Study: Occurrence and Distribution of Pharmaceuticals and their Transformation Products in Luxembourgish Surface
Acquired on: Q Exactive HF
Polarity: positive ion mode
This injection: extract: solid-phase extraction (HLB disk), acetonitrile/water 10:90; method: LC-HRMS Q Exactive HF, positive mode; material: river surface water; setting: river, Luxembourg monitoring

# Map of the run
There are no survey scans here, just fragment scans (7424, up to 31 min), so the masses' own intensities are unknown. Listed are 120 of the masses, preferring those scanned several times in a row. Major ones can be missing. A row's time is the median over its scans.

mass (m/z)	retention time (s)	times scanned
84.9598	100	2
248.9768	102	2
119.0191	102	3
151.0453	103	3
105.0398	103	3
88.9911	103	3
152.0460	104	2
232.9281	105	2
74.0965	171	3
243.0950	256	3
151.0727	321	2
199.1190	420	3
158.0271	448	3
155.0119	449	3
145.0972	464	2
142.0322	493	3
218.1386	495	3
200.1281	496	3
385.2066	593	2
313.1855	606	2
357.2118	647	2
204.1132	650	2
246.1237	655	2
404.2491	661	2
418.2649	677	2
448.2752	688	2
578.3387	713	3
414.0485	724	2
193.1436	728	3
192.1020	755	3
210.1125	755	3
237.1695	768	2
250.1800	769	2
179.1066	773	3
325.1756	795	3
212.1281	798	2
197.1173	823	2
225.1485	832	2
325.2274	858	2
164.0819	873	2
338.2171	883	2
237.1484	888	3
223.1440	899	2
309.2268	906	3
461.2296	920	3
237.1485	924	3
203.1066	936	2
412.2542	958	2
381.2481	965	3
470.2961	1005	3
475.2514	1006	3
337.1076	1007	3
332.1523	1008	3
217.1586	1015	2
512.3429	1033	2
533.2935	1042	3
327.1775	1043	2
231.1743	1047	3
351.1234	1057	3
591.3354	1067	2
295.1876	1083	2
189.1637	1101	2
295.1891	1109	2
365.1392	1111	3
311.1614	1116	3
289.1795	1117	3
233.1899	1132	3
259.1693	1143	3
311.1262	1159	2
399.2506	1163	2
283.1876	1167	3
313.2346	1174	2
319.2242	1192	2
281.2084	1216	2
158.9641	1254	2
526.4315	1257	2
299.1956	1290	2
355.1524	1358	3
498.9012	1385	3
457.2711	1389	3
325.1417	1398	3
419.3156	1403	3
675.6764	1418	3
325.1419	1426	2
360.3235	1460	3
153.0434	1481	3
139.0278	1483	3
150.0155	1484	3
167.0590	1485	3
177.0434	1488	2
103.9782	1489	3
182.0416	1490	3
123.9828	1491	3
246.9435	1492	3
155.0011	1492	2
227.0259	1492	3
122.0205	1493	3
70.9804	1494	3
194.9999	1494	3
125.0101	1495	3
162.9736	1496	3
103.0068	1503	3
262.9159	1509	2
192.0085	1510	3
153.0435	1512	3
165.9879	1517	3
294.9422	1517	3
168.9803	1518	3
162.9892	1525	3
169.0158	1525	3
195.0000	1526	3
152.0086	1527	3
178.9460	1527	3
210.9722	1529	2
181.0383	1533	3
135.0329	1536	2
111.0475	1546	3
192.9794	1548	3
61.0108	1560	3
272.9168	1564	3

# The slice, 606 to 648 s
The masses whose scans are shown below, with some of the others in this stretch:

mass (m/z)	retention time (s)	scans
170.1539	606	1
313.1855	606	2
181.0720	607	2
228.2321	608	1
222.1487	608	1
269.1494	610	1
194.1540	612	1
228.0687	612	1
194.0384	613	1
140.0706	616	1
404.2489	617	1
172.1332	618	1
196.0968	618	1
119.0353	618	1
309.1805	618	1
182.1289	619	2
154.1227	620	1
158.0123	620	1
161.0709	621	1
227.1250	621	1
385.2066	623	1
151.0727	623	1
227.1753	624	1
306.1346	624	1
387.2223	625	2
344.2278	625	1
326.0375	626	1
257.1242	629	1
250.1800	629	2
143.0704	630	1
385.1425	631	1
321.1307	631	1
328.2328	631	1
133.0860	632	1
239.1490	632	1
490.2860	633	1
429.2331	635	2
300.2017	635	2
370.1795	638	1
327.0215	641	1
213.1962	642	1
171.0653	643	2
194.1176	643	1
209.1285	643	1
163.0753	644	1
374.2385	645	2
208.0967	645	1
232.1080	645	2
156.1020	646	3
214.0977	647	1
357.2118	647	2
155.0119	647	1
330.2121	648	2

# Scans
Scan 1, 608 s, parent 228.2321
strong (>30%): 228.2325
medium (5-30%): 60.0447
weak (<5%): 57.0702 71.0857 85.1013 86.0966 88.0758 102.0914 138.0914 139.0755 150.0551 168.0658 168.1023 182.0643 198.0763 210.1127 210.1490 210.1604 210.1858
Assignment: Likely formula C14H29NO ([M+H]+, ion C14H30NO+).
Annotated peaks:
  228.2325 = C14H30NO+ (precursor)
  102.0914 = C5H12NO+ loss of C9H18
  88.0758 = C4H10NO+ loss of C10H20
  86.0966 = C5H12N+ loss of C9H18O
  85.1013 = C6H13+ loss of C8H17NO
  71.0857 = C5H11+ loss of C9H19NO
  60.0447 = C2H6NO+ loss of C12H24
  57.0702 = C4H9+ loss of C10H21NO
Candidates for C14H29NO [M+H]+, with the chance of each:
  N-dodecylacetamide, CCCCCCCCCCCCNC(C)=O 52%
  other 48%

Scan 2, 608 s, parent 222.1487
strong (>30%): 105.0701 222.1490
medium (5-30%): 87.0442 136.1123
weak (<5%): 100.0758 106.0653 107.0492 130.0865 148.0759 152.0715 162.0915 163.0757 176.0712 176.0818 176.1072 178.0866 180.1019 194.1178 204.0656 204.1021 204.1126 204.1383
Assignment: Ion formula C13H20NO2+; adduct and structure open. Likely class: Benzene and substituted derivatives.
Annotated peaks:
  222.1490 = C13H20NO2+ (precursor)
  136.1123 = C9H14N+ loss of C4H6O2
  130.0865 = C6H12NO2+ loss of C7H8
  105.0701 = C8H9+ loss of C5H11NO2
  100.0758 = C5H10NO+ loss of C8H10O
  87.0442 = C4H7O2+ loss of C9H13N

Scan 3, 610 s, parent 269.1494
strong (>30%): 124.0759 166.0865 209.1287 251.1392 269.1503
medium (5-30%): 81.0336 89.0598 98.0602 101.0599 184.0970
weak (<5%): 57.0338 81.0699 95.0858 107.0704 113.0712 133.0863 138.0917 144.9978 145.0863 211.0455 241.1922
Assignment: Likely formula C13H20N2O4 ([M+H]+, ion C13H21N2O4+).
Annotated peaks:
  269.1503 = C13H21N2O4+ (precursor)
  251.1392 = C13H19N2O3+ loss of H2O
  209.1287 = C11H17N2O2+ loss of C2H4O2
  184.0970 = C9H14NO3+ loss of C4H7NO
  166.0865 = C9H12NO2+ loss of C4H9NO2
  124.0759 = C7H10NO+ loss of C6H11NO3
  101.0599 = C5H9O2+ loss of C8H12N2O2
  98.0602 = C5H8NO+ loss of C8H13NO3
  89.0598 = C4H9O2+ loss of C9H12N2O2
  81.0336 = C5H5O+ loss of C8H16N2O3
Candidates for C13H20N2O4 [M+H]+, with the chance of each:
  O=C(O)CC(CCN1CCCC1=O)N1CCCC1=O (in silico) 15%
  other 85%

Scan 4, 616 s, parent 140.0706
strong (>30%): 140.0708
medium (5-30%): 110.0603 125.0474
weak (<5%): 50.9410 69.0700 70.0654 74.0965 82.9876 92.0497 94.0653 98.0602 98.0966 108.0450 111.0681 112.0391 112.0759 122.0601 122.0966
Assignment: Likely formula C7H9NO2 ([M+H]+, ion C7H10NO2+).
Annotated peaks:
  140.0708 = C7H10NO2+ (precursor)
  125.0474 = C6H7NO2+•
  122.0601 = C7H8NO+ loss of H2O
  112.0759 = C6H10NO+ loss of CO
  112.0391 = C5H6NO2+ loss of C2H4
  110.0603 = C6H8NO+ loss of CH2O
  108.0450 = C6H6NO+ loss of CH4O
  98.0602 = C5H8NO+ loss of C2H2O
  94.0653 = C6H8N+ loss of CH2O2
  92.0497 = C6H6N+ loss of CH4O2
  70.0654 = C4H8N+ loss of C3H2O2
  69.0700 = C5H9+ loss of C2HNO2

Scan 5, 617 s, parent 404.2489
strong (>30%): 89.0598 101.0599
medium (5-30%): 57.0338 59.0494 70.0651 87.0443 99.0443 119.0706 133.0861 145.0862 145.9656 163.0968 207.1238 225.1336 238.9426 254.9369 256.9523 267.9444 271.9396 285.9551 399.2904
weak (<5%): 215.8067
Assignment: Likely formula C16H34O10 ([M+NH4]+, ion C16H38NO10+).
Annotated peaks:
  225.1336 = C9H21O6+ loss of C7H17NO4
  207.1238 = C9H19O5+
  163.0968 = C7H15O4+
  145.0862 = C7H13O3+
  133.0861 = C6H13O3+
  119.0706 = C5H11O3+
  101.0599 = C5H9O2+
  99.0443 = C5H7O2+
  89.0598 = C4H9O2+
  87.0443 = C4H7O2+
  59.0494 = C3H7O+
  57.0338 = C3H5O+
Candidates for C16H34O10 [M+NH4]+, with the chance of each:
  OCCOCC(COCCOCC(COCCO)OCCO)OCCO 14%
  OCCOCCOCC(O)COCCOCC(O)COCCOCCO (in silico) 6%
  OCCOCC(COCCO)OCCOC(COCCO)COCCO (in silico) 5%
  other 75%

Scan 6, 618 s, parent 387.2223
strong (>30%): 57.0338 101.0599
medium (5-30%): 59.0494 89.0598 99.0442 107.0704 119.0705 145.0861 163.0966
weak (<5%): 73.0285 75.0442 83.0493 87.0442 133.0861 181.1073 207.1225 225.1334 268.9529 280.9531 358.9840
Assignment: Likely formula C16H34O10 ([M+H]+, ion C16H35O10+).
Annotated peaks:
  163.0966 = C7H15O4+
  145.0861 = C7H13O3+
  119.0705 = C5H11O3+
  107.0704 = C4H11O3+
  101.0599 = C5H9O2+
  99.0442 = C5H7O2+
  89.0598 = C4H9O2+
  59.0494 = C3H7O+
  57.0338 = C3H5O+
Candidates for C16H34O10 [M+H]+, with the chance of each:
  OCCOCCOCC(O)COCCOCC(O)COCCOCCO (in silico) 11%
  OCCOCC(COCCOCC(COCCO)OCCO)OCCO 5%
  other 84%

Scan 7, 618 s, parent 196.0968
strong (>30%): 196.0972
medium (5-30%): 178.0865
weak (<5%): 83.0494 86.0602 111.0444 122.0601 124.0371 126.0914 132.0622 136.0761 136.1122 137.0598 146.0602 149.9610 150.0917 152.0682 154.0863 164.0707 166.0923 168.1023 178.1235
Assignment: Ion formula C10H14NO3+; adduct and structure open.
Annotated peaks:
  196.0972 = C10H14NO3+ (precursor)
  178.0865 = C10H12NO2+ loss of H2O
  168.1023 = C9H14NO2+ loss of CO
  164.0707 = C9H10NO2+ loss of CH4O
  154.0863 = C8H12NO2+ loss of C2H2O
  150.0917 = C9H12NO+ loss of CH2O2
  146.0602 = C9H8NO+
  126.0914 = C7H12NO+ loss of C3H2O2
  122.0601 = C7H8NO+ loss of C3H6O2

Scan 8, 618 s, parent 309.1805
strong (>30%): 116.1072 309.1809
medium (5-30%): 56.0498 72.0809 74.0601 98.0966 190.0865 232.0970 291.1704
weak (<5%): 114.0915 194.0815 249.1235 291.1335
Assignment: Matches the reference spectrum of Diacetolol. Formula C16H24N2O4, ion [M+H]+, structure CC(=O)Nc1ccc(OCC(O)CNC(C)C)c(C(C)=O)c1. No standard was run, so an isomer is possible.
Annotated peaks:
  309.1809 = C16H25N2O4+ (precursor)
  291.1704 = C16H23N2O3+ loss of H2O
  249.1235 = C13H17N2O3+ loss of C3H8O
  232.0970 = C13H14NO3+
  194.0815 = C10H12NO3+ loss of C6H13NO
  190.0865 = C11H12NO2+ loss of C5H13NO2
  116.1072 = C6H14NO+ loss of C10H11NO3
  114.0915 = C6H12NO+ loss of C10H13NO3
  98.0966 = C6H12N+
  74.0601 = C3H8NO+
  72.0809 = C4H10N+
  56.0498 = C3H6N+

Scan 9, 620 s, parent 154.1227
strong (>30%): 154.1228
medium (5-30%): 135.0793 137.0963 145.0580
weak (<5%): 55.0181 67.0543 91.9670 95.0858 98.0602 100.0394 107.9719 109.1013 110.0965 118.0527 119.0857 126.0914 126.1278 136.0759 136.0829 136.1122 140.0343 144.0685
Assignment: Ion formula C9H16NO+; adduct and structure open.
Annotated peaks:
  154.1228 = C9H16NO+ (precursor)
  137.0963 = C9H13O+ loss of NH3
  136.1122 = C9H14N+ loss of H2O
  126.1278 = C8H16N+ loss of CO
  126.0914 = C7H12NO+ loss of C2H4
  119.0857 = C9H11+ loss of H2O + NH3
  110.0965 = C7H12N+ loss of C2H4O
  109.1013 = C8H13+ loss of CH3NO
  98.0602 = C5H8NO+ loss of C4H8
  95.0858 = C7H11+ loss of C2H5NO
  67.0543 = C5H7+ loss of C4H9NO
  55.0181 = C3H3O+ loss of C6H13N

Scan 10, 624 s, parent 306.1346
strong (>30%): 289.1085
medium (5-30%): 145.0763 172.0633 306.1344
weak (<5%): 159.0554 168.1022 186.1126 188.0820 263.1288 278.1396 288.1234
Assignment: Likely formula C17H15N5O ([M+H]+, ion C17H16N5O+). Likely class: Benzimidazoles.
Annotated peaks:
  306.1344 = C17H16N5O+ (precursor)
  289.1085 = C17H13N4O+ loss of NH3
  172.0633 = C10H8N2O+•
  145.0763 = C9H9N2+ loss of C8H7N3O

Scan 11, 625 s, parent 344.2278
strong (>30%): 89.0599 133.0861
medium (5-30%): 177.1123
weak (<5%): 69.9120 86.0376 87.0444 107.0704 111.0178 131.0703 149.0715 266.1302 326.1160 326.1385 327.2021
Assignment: [M+NH4]+ of C14H30O8: heptaethylene glycol, OCCOCCOCCOCCOCCOCCOCCO, or an isomer much like it. Likely class: Organooxygen compounds.
Annotated peaks:
  177.1123 = C8H17O4+
  133.0861 = C6H13O3+
  89.0599 = C4H9O2+
Candidates for C14H30O8 [M+NH4]+, with the chance of each:
  heptaethylene glycol, OCCOCCOCCOCCOCCOCCOCCO 47%
  other 53%

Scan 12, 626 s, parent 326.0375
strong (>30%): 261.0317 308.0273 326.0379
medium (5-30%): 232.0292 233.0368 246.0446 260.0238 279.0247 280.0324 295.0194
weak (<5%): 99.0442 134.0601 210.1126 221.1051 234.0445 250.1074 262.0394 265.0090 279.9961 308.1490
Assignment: Likely Urothion, CSc1c(C(O)CO)sc2nc3nc(N)[nH]c(=O)c3nc12 (C11H11N5O3S2, [M+H]+). Likely class: Pteridines and derivatives.
Annotated peaks:
  326.0379 = C11H12N5O3S2+ (precursor)
  308.0273 = C11H10N5O2S2+ loss of H2O
  295.0194 = C10H9N5O2S2+•
  280.0324 = C10H10N5OS2+ loss of CH2O2
  279.0247 = C10H9N5OS2+•
  261.0317 = C10H7N5O2S+•
  260.0238 = C10H6N5O2S+
  246.0446 = C10H8N5OS+ loss of CH4O2S
  234.0445 = C9H8N5OS+ loss of C2H4O2S
  233.0368 = C9H7N5OS+•
  232.0292 = C9H6N5OS+ loss of C2H6O2S
Candidates for C11H11N5O3S2 [M+H]+, with the chance of each:
  Urothion, CSc1c(C(O)CO)sc2nc3nc(N)[nH]c(=O)c3nc12 77%
  other 23%

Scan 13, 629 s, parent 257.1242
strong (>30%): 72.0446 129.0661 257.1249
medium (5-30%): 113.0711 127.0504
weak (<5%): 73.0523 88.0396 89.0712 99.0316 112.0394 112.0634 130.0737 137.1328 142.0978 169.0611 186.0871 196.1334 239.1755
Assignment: Ion formula C10H17N4O4+; adduct and structure open.
Annotated peaks:
  257.1249 = C10H17N4O4+ (precursor)
  129.0661 = C5H9N2O2+ loss of C5H8N2O2
  127.0504 = C5H7N2O2+ loss of C5H10N2O2
  113.0711 = C5H9N2O+ loss of C5H8N2O3
  72.0446 = C3H6NO+ loss of C7H11N3O3

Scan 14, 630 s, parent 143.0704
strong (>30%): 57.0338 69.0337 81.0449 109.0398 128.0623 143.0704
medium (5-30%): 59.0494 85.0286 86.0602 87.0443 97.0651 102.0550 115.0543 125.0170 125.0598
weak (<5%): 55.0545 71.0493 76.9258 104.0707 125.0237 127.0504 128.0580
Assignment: Ion formula C7H11O3+; adduct and structure open.
Annotated peaks:
  143.0704 = C7H11O3+ (precursor)
  125.0598 = C7H9O2+ loss of H2O
  97.0651 = C6H9O+ loss of CH2O2
  87.0443 = C4H7O2+ loss of C3H4O
  85.0286 = C4H5O2+ loss of C3H6O
  69.0337 = C4H5O+ loss of C3H6O2
  59.0494 = C3H7O+ loss of C4H4O2
  57.0338 = C3H5O+ loss of C4H6O2
Candidates for C7H10O3 [M+H]+, with the chance of each:
  Glycidyl methacrylate, C=C(C)C(=O)OCC1CO1 15%
  4-hydroxybut-2-ynyl propanoate, CCC(=O)OCC#CCO 3%
  other 82%

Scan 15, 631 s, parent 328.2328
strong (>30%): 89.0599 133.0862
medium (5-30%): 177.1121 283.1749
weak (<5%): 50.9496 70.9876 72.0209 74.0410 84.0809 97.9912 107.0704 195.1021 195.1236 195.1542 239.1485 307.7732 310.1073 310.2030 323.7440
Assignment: [M+NH4]+ of C14H30O7; best candidate, uncertain: CCOCCOCCOCCOCCOCCOCCO. Likely class: Organooxygen compounds.
Annotated peaks:
  283.1749 = C12H27O7+ loss of C2H7N
  177.1121 = C8H17O4+
  133.0862 = C6H13O3+
  89.0599 = C4H9O2+
Candidates for C14H30O7 [M+NH4]+, with the chance of each:
  CCOCCOCCOCCOCCOCCOCCO 61%
  other 39%

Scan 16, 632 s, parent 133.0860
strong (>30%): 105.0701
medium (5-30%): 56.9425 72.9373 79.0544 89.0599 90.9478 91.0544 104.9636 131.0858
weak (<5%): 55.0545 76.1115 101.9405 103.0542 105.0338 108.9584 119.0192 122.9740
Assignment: Low-mass fragments fit 89.0599 C4H9O2+.

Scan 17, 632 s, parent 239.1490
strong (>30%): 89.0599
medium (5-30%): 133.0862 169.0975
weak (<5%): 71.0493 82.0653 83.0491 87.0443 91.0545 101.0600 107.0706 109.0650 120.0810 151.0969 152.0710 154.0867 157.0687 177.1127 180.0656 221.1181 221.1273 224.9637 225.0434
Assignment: Likely pentaethylene glycol, OCCOCCOCCOCCOCCO or a close isomer (C10H22O6, [M+H]+). Likely class: Organooxygen compounds.
Annotated peaks:
  133.0862 = C6H13O3+ loss of C4H10O3
  89.0599 = C4H9O2+ loss of C6H14O4
Candidates for C10H22O6 [M+H]+, with the chance of each:
  pentaethylene glycol, OCCOCCOCCOCCOCCO 41%
  other 59%

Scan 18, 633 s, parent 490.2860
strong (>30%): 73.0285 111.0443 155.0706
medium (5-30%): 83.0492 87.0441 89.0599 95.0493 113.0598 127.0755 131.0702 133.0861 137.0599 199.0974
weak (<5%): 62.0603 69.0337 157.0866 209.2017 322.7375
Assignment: Formula candidates: C20H44NO12+ 0.56. If right, neutral C20H40O12, [M+NH4]+. If C20H44NO12+: fragments: 199.0974 C10H15O4+, 155.0706 C8H11O3+, 137.0599 C8H9O2+, 133.0861 C6H13O3+, 131.0702 C6H11O3+, 127.0755 C7H11O2+, 113.0598 C6H9O2+, 111.0443 C6H7O2+, 95.0493 C6H7O+, 89.0599 C4H9O2+, 87.0441 C4H7O2+, 83.0492 C5H7O+, 73.0285 C3H5O2+, 69.0337 C4H5O+.

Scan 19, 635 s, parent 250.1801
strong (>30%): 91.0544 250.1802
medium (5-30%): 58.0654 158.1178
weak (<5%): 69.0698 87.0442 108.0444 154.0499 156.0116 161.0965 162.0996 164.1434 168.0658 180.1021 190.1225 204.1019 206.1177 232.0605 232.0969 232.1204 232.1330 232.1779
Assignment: Likely formula C15H24NO2 ([M]+, ion C15H24NO2+).
Annotated peaks:
  250.1802 = C15H24NO2+ (precursor)
  158.1178 = C8H16NO2+ loss of C7H8
  91.0544 = C7H7+ loss of C8H17NO2
  58.0654 = C3H8N+ loss of C12H16O2
Candidates, with the chance of each:
  C[N+](C)(CCCCCC(=O)O)Cc1ccccc1 as [M]+ (in silico) 16%
  N,O-Desmethyltramadol, CN(C)CC1CCCCC1(O)c1cccc(O)c1 as [M+H]+ 10%
  other 74%

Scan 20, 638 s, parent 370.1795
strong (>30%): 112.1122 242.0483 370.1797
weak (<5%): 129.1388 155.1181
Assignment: C17H27N3O4S, seen as [M+H]+; assigned to Amisulpride, CCN1CCCC1CNC(=O)c1cc(S(=O)(=O)CC)c(N)cc1OC. Likely class: Benzene and substituted derivatives.
Annotated peaks:
  370.1797 = C17H28N3O4S+ (precursor)
  242.0483 = C10H12NO4S+ loss of C7H16N2
  112.1122 = C7H14N+
Candidates for C17H27N3O4S [M+H]+, with the chance of each:
  Amisulpride, CCN1CCCC1CNC(=O)c1cc(S(=O)(=O)CC)c(N)cc1OC 97%
  other 3%

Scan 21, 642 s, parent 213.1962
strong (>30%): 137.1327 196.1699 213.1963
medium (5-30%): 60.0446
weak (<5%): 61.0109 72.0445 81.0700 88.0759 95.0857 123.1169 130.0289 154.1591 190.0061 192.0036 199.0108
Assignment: Ion formula C12H25N2O+; adduct and structure open.
Annotated peaks:
  213.1963 = C12H25N2O+ (precursor)
  196.1699 = C12H22NO+ loss of NH3
  137.1327 = C10H17+ loss of C2H8N2O
  88.0759 = C4H10NO+ loss of C8H15N
  81.0700 = C6H9+ loss of C6H16N2O
  72.0445 = C3H6NO+ loss of C9H19N
  60.0446 = C2H6NO+ loss of C10H19N

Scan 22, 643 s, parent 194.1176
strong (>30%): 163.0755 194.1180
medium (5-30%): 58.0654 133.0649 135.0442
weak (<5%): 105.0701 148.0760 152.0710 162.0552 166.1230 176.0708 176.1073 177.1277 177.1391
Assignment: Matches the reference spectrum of 3,4-Methylenedioxy-N-methylamphetamine (MDMA). Formula C11H15NO2, ion [M+H]+, structure CNC(C)Cc1ccc2c(c1)OCO2. Alternative with the same formula: CCC(=O)NCCc1ccc(O)cc1. (Benzodioxoles).
Annotated peaks:
  194.1180 = C11H16NO2+ (precursor)
  163.0755 = C10H11O2+ loss of CH5N
  135.0442 = C8H7O2+ loss of C3H9N
  133.0649 = C9H9O+ loss of C2H7NO
  105.0701 = C8H9+ loss of C3H7NO2
  58.0654 = C3H8N+ loss of C8H8O2

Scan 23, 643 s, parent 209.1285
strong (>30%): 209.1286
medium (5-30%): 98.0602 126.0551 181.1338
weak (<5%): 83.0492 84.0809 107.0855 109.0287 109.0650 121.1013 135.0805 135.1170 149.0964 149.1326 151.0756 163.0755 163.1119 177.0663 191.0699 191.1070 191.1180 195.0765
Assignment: Ion formula C11H17N2O2+; adduct and structure open.
Annotated peaks:
  209.1286 = C11H17N2O2+ (precursor)
  191.1180 = C11H15N2O+ loss of H2O
  181.1338 = C10H17N2O+ loss of CO
  163.0755 = C10H11O2+ loss of CH6N2
  149.0964 = C10H13O+ loss of CH4N2O
  135.1170 = C10H15+ loss of CH2N2O2
  135.0805 = C9H11O+ loss of C2H6N2O
  126.0551 = C6H8NO2+ loss of C5H9N
  121.1013 = C9H13+ loss of C2H4N2O2
  109.0287 = C6H5O2+ loss of C5H12N2
  107.0855 = C8H11+ loss of C3H6N2O2
  98.0602 = C5H8NO+ loss of C6H9NO
  84.0809 = C5H10N+ loss of C6H7NO2
  83.0492 = C5H7O+ loss of C6H10N2O

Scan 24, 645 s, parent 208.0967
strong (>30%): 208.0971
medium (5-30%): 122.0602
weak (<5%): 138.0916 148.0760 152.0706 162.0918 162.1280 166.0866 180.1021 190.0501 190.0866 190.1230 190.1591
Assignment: Likely formula C11H13NO3 ([M+H]+, ion C11H14NO3+).
Annotated peaks:
  208.0971 = C11H14NO3+ (precursor)
  190.0866 = C11H12NO2+ loss of H2O
  180.1021 = C10H14NO2+ loss of CO
  166.0866 = C9H12NO2+ loss of C2H2O
  162.0918 = C10H12NO+ loss of CH2O2
  152.0706 = C8H10NO2+ loss of C3H4O
  148.0760 = C9H10NO+ loss of C2H4O2
  138.0916 = C8H12NO+ loss of C3H2O2
  122.0602 = C7H8NO+ loss of C4H6O2

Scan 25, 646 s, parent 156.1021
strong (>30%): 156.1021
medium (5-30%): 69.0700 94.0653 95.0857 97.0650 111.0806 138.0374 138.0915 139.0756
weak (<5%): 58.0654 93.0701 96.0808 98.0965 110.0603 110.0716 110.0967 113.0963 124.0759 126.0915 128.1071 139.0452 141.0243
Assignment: Likely formula C8H13NO2 ([M+H]+, ion C8H14NO2+).
Annotated peaks:
  156.1021 = C8H14NO2+ (precursor)
  139.0756 = C8H11O2+ loss of NH3
  138.0915 = C8H12NO+ loss of H2O
  128.1071 = C7H14NO+ loss of CO
  126.0915 = C7H12NO+ loss of CH2O
  124.0759 = C7H10NO+ loss of CH4O
  113.0963 = C7H13O+ loss of HNCO
  111.0806 = C7H11O+ loss of CH3NO
  110.0967 = C7H12N+ loss of CH2O2
  110.0603 = C6H8NO+ loss of C2H6O
  98.0965 = C6H12N+ loss of C2H2O2
  97.0650 = C6H9O+ loss of C2H5NO
  96.0808 = C6H10N+ loss of C2H4O2
  95.0857 = C7H11+ loss of CH3NO2
  94.0653 = C6H8N+ loss of C2H6O2
  93.0701 = C7H9+ loss of CH5NO2
  69.0700 = C5H9+ loss of C3H5NO2
  58.0654 = C3H8N+ loss of C5H6O2
Candidates for C8H13NO2 [M+H]+, with the chance of each:
  Bemegride, CCC1(C)CC(=O)NC(=O)C1 15%
  other 85%

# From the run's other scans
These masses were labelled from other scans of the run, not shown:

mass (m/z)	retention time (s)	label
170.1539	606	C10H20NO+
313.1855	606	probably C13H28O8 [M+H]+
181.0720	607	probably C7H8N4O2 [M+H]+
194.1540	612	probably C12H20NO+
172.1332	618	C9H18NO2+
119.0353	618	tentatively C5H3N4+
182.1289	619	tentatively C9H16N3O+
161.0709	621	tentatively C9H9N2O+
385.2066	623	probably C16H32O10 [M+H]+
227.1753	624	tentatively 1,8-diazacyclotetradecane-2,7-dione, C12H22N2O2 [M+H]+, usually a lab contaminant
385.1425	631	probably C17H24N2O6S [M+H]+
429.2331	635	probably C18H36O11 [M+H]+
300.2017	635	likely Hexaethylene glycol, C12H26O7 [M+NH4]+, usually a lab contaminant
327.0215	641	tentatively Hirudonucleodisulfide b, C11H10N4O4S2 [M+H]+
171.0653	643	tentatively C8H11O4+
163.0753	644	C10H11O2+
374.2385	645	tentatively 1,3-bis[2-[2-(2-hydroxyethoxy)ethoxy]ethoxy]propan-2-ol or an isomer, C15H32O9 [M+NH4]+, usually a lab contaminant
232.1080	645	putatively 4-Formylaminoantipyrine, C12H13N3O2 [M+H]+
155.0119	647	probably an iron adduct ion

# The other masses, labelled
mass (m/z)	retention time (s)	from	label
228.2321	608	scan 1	probably C14H29NO [M+H]+
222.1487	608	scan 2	C13H20NO2+
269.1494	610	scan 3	probably C13H20N2O4 [M+H]+
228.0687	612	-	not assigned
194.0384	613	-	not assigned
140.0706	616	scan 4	probably C7H9NO2 [M+H]+
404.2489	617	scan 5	probably C16H34O10 [M+NH4]+, in a PEG-type series, so probably a contaminant
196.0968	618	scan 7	C10H14NO3+
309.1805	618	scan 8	putatively Diacetolol, C16H24N2O4 [M+H]+
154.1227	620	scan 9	C9H16NO+
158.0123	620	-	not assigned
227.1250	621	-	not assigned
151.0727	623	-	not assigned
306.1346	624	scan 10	probably C17H15N5O [M+H]+
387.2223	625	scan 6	probably C16H34O10 [M+H]+
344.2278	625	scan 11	heptaethylene glycol or an isomer, C14H30O8 [M+NH4]+, usually a lab contaminant
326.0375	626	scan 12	likely Urothion, C11H11N5O3S2 [M+H]+
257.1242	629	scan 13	C10H17N4O4+
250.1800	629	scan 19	probably C15H24NO2 [M]+
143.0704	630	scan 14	C7H11O3+
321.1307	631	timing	probably [M+K]+ of the molecule that gives 300.2017 (likely Hexaethylene glycol), usually a lab contaminant
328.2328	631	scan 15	tentatively CCOCCOCCOCCOCCOCCOCCO, C14H30O7 [M+NH4]+, usually a lab contaminant
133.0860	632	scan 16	not assigned
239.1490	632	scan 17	likely pentaethylene glycol or an isomer, C10H22O6 [M+H]+, usually a lab contaminant
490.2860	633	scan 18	not assigned
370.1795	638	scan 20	Amisulpride, C17H27N3O4S [M+H]+
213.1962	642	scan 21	C12H25N2O+
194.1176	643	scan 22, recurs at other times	putatively 3,4-Methylenedioxy-N-methylamphetamine (MDMA) or an isomer, C11H15NO2 [M+H]+ (perhaps background, or a peak's tail)
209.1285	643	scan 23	C11H17N2O2+
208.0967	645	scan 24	probably C11H13NO3 [M+H]+
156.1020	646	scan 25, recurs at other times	probably C8H13NO2 [M+H]+ (perhaps background, or a peak's tail)
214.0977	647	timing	probably [M+H-H2O]+ of the molecule that gives 232.1080 (putatively 4-Formylaminoantipyrine)
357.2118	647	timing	probably [M+H]+ of the molecule that gives 374.2385 (C15H32O9), usually a lab contaminant
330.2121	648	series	likely a PEG-type polymer or detergent, one of a series with steps of C2H4O

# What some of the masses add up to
- At 635 s, 2 masses probably come from one molecule, likely Hexaethylene glycol (C12H26O7), usually a lab contaminant: 300.2017 [M+NH4]+ and 321.1307 [M+K]+.
- At 645 s, 2 masses probably come from one molecule, tentatively 1,3-bis[2-[2-(2-hydroxyethoxy)ethoxy]ethoxy]propan-2-ol or an isomer (C15H32O9), usually a lab contaminant: 374.2385 [M+NH4]+ and 357.2118 [M+H]+.
- At 645 s, 2 masses probably come from one molecule, putatively 4-Formylaminoantipyrine (C12H13N3O2): 232.1080 [M+H]+ and 214.0977 [M+H-H2O]+.